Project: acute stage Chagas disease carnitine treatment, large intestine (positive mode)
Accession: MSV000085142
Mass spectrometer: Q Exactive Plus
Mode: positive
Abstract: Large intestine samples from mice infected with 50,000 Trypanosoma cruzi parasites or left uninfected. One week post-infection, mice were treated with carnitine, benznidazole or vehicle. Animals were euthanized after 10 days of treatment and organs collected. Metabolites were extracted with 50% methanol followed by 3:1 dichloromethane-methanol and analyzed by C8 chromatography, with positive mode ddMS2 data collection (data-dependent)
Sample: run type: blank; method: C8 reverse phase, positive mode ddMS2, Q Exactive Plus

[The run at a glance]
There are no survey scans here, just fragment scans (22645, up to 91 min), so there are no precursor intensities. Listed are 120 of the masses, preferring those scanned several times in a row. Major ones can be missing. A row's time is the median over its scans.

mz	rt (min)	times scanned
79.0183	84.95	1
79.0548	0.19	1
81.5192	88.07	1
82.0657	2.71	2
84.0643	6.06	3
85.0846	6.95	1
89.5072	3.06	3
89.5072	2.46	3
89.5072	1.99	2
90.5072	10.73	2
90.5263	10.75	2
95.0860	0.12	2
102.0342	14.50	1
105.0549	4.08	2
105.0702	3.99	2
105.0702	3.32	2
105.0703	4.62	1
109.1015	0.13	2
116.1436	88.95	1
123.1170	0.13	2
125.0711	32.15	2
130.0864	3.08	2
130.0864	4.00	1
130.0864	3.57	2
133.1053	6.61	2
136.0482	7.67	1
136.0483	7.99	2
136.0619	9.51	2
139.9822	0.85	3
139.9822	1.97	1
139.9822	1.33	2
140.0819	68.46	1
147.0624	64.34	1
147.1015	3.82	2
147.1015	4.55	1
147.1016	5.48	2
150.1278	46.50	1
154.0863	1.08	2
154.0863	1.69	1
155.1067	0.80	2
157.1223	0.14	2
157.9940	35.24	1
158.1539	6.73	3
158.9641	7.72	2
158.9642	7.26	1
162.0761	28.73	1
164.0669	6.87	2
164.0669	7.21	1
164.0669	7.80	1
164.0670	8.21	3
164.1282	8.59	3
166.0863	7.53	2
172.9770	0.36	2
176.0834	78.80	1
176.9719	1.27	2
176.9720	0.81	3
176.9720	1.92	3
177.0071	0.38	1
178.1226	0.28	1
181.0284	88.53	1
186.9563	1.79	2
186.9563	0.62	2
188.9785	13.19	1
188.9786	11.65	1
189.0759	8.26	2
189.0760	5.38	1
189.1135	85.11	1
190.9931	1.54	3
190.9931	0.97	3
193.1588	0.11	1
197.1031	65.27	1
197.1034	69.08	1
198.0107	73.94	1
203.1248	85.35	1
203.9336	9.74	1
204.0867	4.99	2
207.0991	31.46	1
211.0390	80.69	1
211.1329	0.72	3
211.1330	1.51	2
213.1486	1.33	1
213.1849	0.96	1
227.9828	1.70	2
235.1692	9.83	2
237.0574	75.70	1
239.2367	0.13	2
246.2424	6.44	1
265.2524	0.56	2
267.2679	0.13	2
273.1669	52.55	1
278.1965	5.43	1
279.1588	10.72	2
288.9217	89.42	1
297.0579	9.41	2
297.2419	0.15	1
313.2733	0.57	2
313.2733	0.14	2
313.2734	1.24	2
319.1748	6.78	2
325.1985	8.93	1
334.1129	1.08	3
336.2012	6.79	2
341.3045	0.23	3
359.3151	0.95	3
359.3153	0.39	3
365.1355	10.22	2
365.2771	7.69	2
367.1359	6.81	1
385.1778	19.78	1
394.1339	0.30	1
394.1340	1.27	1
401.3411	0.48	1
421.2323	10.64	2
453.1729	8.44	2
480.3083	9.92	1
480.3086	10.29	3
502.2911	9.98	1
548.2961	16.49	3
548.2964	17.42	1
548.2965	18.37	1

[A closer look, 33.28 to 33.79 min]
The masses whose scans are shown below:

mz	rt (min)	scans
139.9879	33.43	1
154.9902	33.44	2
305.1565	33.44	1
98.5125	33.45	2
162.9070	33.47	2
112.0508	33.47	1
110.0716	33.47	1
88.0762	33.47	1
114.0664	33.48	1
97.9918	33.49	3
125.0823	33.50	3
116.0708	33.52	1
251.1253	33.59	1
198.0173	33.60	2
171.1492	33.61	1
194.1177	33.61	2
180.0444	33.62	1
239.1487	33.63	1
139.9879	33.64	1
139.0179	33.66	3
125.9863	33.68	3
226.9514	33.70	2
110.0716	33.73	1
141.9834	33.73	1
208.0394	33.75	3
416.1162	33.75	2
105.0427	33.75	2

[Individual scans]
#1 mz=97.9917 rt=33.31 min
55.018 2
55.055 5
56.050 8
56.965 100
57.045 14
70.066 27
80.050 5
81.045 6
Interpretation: No confident match or formula.

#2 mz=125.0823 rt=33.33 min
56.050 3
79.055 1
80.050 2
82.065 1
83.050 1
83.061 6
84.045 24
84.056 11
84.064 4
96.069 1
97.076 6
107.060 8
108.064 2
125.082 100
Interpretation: Fragments with one fitting formula: 97.076 C5H9N2+, 84.056 C3H6N3+, 84.045 C4H6NO+, 83.061 C4H7N2+, 80.050 C5H6N+. Possible markers: 84.045 (glutamate or glutamine fragment).

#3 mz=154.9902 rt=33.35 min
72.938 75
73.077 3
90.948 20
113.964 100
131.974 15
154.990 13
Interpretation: Reads as inorganic or metal-containing ion.

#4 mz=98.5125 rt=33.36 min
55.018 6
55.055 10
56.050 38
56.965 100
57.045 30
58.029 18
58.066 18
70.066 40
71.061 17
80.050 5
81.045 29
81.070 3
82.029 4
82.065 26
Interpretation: No annotation.

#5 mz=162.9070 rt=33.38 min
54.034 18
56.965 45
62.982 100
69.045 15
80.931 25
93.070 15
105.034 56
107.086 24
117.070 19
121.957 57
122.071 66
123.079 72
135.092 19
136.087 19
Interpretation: Unassigned.

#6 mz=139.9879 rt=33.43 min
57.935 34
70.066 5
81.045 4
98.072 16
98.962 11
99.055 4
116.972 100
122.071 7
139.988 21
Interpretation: No confident match or formula.

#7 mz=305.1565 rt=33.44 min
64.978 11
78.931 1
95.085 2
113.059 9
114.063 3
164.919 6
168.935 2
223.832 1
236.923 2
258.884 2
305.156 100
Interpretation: Fragments with one fitting formula: 113.059 C6H9O2+, 95.085 C7H11+.

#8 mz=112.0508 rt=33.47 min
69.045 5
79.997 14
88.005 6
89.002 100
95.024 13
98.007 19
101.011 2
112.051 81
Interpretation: Tentative composition C4H6N3O+. Some main peaks are unassigned, so the spectrum may be mixed.

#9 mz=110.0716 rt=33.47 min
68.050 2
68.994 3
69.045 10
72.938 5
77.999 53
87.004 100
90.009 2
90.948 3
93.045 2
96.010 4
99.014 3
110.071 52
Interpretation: Ion C5H8N3+, likely [M+H]+ of C5H7N3; structure open. Some main peaks are unassigned, so the spectrum may be mixed.

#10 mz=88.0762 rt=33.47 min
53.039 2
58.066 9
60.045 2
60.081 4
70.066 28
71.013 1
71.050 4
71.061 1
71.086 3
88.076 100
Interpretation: Ion C4H10NO+, likely [M+H]+ of C4H9NO; structure open.
Peak assignments:
53.039 C4H5+ (loss of H2O + NH3)
58.066 C3H8N+ (loss of CH2O)
60.045 C2H6NO+ (loss of C2H4)
60.081 C3H10N+ (loss of CO)
70.066 C4H8N+ (loss of H2O)
71.050 C4H7O+ (loss of NH3)
88.076 C4H10NO+ (precursor)
Candidates for C4H9NO [M+H]+, with the chance of each:
2-methylazetidin-2-ol, CC1(O)CCN1, p=0.07
3-aminobut-3-en-2-ol, C=C(N)C(C)O, p=0.05
1-imino-2-methylpropan-2-ol, CC(C)(O)C=N, p=0.03
not listed, p=0.85

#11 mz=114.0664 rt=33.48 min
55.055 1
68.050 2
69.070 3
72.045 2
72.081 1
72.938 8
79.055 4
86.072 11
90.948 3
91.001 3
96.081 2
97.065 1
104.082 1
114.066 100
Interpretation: [M+H]+ of C4H7N3O; a weak lead is Creatinine, CN1CC(=O)NC1=N or something close to it.

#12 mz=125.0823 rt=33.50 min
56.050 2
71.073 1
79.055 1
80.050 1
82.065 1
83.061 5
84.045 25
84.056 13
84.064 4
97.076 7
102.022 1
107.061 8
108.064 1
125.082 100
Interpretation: Fragments with one fitting formula: 97.076 C5H9N2+, 84.056 C3H6N3+, 84.045 C4H6NO+, 83.061 C4H7N2+. Possible markers: 84.045 (glutamate or glutamine fragment).

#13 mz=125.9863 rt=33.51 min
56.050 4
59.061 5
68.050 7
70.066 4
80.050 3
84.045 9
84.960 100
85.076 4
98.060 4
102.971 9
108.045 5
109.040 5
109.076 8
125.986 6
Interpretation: No annotation.

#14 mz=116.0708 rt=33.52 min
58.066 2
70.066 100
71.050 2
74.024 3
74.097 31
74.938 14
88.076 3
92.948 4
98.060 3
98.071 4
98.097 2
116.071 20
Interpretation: [M+H]+ of C5H9NO2; probably Proline, O=C(O)C1CCCN1 or a near isomer. Class: Carboxylic acids and derivatives.
Peak assignments:
70.066 C4H8N+ (loss of CH2O2)
116.071 C5H10NO2+ (precursor)
Candidates for C5H9NO2 [M+H]+, with the chance of each:
Proline, O=C(O)C1CCCN1, p=0.40
2-(prop-1-enylamino)acetic acid, CC=CNCC(=O)O, p=0.03
not listed, p=0.57

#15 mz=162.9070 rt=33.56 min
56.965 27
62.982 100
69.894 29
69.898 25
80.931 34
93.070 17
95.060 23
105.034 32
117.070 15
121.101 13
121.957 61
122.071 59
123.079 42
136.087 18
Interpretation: Unassigned.

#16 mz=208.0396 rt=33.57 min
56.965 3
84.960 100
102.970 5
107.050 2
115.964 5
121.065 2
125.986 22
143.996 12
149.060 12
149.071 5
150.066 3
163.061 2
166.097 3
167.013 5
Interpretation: Reads as inorganic or metal-containing ion.

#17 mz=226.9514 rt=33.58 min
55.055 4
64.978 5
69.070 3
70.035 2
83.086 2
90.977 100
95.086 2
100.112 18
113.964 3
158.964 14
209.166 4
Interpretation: Reads as salt cluster ion.

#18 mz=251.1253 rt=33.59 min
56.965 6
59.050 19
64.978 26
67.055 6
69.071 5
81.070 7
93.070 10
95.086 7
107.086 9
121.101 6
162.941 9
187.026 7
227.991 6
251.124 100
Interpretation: Tentative composition C12H20NaO4+. The call may need more than this one scan.
Peak assignments:
59.050 C3H7O+ (loss of C9H13NaO3)
67.055 C5H7+ (loss of C7H13NaO4)
69.071 C5H9+ (loss of C7H11NaO4)
81.070 C6H9+ (loss of C6H11NaO4)
93.070 C7H9+ (loss of C5H11NaO4)
95.086 C7H11+ (loss of C5H9NaO4)
107.086 C8H11+ (loss of C4H9NaO4)
121.101 C9H13+ (loss of C3H7NaO4)
251.124 C12H20NaO4+ (precursor)

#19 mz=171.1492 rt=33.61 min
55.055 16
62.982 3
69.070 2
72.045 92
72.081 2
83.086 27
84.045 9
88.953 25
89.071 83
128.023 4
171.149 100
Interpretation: Tentatively 3-Cyclohexyl-1,1-dimethylurea, CN(C)C(=O)NC1CCCCC1 (C9H18N2O, [M+H]+).
Peak assignments:
55.055 C4H7+ (loss of C5H12N2O)
72.045 C3H6NO+ (loss of C6H13N)
83.086 C6H11+ (loss of C3H8N2O)
84.045 C4H6NO+ (loss of C5H13N)
89.071 C3H9N2O+ (loss of C6H10)
171.149 C9H19N2O+ (precursor)
Candidates for C9H18N2O [M+H]+, with the chance of each:
3-Cyclohexyl-1,1-dimethylurea, CN(C)C(=O)NC1CCCCC1, p=0.56
not listed, p=0.44

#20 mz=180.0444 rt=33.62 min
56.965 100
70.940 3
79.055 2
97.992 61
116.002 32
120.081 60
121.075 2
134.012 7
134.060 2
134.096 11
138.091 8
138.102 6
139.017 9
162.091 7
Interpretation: Probably not a sample metabolite as such: calcium adduct ion, CaC6H10N3O+.

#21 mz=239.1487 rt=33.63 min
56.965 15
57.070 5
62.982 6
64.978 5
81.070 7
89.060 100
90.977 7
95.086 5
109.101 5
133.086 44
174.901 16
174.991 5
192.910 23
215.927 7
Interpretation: [M+H]+ of C10H22O6; probably pentaethylene glycol, OCCOCCOCCOCCOCCO or a near isomer. Class: Organooxygen compounds.
Peak assignments:
57.070 C4H9+ (loss of C6H14O6)
81.070 C6H9+
89.060 C4H9O2+ (loss of C6H14O4)
95.086 C7H11+
109.101 C8H13+
133.086 C6H13O3+ (loss of C4H10O3)
Candidates for C10H22O6 [M+H]+, with the chance of each:
pentaethylene glycol, OCCOCCOCCOCCOCCO, p=0.43
not listed, p=0.57

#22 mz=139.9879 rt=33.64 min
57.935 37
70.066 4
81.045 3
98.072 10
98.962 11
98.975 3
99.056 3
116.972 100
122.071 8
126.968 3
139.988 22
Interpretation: Reads as inorganic or metal-containing ion. A better scan would help confirm this.

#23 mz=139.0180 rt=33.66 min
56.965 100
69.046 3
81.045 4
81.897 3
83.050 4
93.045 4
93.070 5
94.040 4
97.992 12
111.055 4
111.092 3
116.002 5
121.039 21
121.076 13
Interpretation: Unassigned.

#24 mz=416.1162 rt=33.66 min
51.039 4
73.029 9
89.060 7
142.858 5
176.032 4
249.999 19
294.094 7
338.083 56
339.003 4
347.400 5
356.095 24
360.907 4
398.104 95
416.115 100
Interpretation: Ion C15H23NNaO11+, likely [M+Na]+ of C15H23NO11; structure open.

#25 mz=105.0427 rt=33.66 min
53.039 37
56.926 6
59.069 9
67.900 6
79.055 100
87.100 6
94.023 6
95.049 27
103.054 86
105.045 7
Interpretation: Not annotated.

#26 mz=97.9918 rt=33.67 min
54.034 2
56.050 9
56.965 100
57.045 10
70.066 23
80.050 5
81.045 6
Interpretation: No annotation.

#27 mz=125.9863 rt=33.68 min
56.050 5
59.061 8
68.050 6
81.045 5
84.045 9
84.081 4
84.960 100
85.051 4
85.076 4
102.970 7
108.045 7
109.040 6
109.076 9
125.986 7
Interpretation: Unassigned.

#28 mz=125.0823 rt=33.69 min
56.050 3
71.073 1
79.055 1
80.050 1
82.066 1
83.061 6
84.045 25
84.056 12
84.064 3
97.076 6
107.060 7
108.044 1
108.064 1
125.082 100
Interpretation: Fragments with one fitting formula: 97.076 C5H9N2+, 84.056 C3H6N3+, 84.045 C4H6NO+, 83.061 C4H7N2+. Possible markers: 84.045 (glutamate or glutamine fragment).

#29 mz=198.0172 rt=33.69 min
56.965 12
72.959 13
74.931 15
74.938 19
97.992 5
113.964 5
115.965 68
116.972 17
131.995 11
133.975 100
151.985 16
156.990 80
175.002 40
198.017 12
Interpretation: Reads as inorganic or metal-containing ion.

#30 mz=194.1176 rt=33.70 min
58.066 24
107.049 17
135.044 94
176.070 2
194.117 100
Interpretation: Tentatively (4-carboxyphenyl)methyl-trimethylazanium, C[N+](C)(C)Cc1ccc(C(=O)O)cc1 (C11H16NO2, [M]+).
Peak assignments:
58.066 C3H8N+ (loss of C8H8O2)
107.049 C7H7O+ (loss of C4H9NO)
135.044 C8H7O2+ (loss of C3H9N)
194.117 C11H16NO2+ (precursor)
Candidates for C11H16NO2 [M]+, with the chance of each:
(4-carboxyphenyl)methyl-trimethylazanium, C[N+](C)(C)Cc1ccc(C(=O)O)cc1, p=0.58
(3-carboxyphenyl)methyl-trimethylazanium, C[N+](C)(C)Cc1cccc(C(=O)O)c1, p=0.06
not listed, p=0.36

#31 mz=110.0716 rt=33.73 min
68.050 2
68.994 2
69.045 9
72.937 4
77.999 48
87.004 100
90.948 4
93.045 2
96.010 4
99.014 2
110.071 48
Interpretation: Ion C5H8N3+, likely [M+H]+ of C5H7N3; structure open. Some main peaks are unassigned, so the spectrum may be mixed.

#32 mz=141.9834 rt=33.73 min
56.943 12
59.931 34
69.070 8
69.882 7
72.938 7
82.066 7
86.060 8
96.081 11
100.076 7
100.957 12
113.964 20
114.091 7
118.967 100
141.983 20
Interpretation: Unassigned.

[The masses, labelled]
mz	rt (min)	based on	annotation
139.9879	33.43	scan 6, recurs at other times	no label (perhaps background, or a peak's tail)
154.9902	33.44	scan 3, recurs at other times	probably an inorganic or metal-containing ion (perhaps background, or a peak's tail)
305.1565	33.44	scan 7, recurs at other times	no label (perhaps background, or a peak's tail)
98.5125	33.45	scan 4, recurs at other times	no label (perhaps background, or a peak's tail)
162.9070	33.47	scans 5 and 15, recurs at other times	no label (perhaps background, or a peak's tail)
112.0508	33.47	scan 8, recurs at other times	tentatively C4H6N3O+ (the spectrum may be mixed) (perhaps background, or a peak's tail)
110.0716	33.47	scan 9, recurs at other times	probably C5H7N3 [M+H]+ (the spectrum may be mixed) (perhaps background, or a peak's tail)
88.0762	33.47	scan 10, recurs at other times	probably C4H9NO [M+H]+ (perhaps background, or a peak's tail)
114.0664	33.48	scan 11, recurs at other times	tentatively Creatinine or an isomer, C4H7N3O [M+H]+ (perhaps background, or a peak's tail)
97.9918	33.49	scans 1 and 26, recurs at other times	no label (perhaps background, or a peak's tail)
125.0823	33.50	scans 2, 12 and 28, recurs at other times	no label (perhaps background, or a peak's tail)
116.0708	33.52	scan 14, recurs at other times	likely Proline or an isomer, C5H9NO2 [M+H]+ (perhaps background, or a peak's tail)
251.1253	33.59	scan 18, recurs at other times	tentatively C12H20NaO4+ (perhaps background, or a peak's tail)
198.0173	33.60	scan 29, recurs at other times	probably an inorganic or metal-containing ion (perhaps background, or a peak's tail)
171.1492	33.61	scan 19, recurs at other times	tentatively 3-Cyclohexyl-1,1-dimethylurea, C9H18N2O [M+H]+ (perhaps background, or a peak's tail)
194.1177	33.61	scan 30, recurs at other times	tentatively (4-carboxyphenyl)methyl-trimethylazanium, C11H16NO2 [M]+, usually a lab contaminant (perhaps background, or a peak's tail)
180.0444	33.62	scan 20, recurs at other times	probably a calcium adduct ion (perhaps background, or a peak's tail)
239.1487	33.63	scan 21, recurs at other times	likely pentaethylene glycol or an isomer, C10H22O6 [M+H]+, usually a lab contaminant (perhaps background, or a peak's tail)
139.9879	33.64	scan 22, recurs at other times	probably an inorganic or metal-containing ion (perhaps background, or a peak's tail)
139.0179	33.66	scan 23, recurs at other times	no label (perhaps background, or a peak's tail)
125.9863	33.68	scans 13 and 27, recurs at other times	no label (perhaps background, or a peak's tail)
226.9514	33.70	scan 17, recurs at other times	probably a salt cluster ion (perhaps background, or a peak's tail)
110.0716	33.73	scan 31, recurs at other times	probably C5H7N3 [M+H]+ (the spectrum may be mixed) (perhaps background, or a peak's tail)
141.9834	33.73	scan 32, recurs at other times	no label (perhaps background, or a peak's tail)
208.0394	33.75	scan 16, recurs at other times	probably an inorganic or metal-containing ion (perhaps background, or a peak's tail)
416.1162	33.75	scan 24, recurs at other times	probably C15H23NO11 [M+Na]+ (perhaps background, or a peak's tail)
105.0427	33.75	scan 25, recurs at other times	no label (perhaps background, or a peak's tail)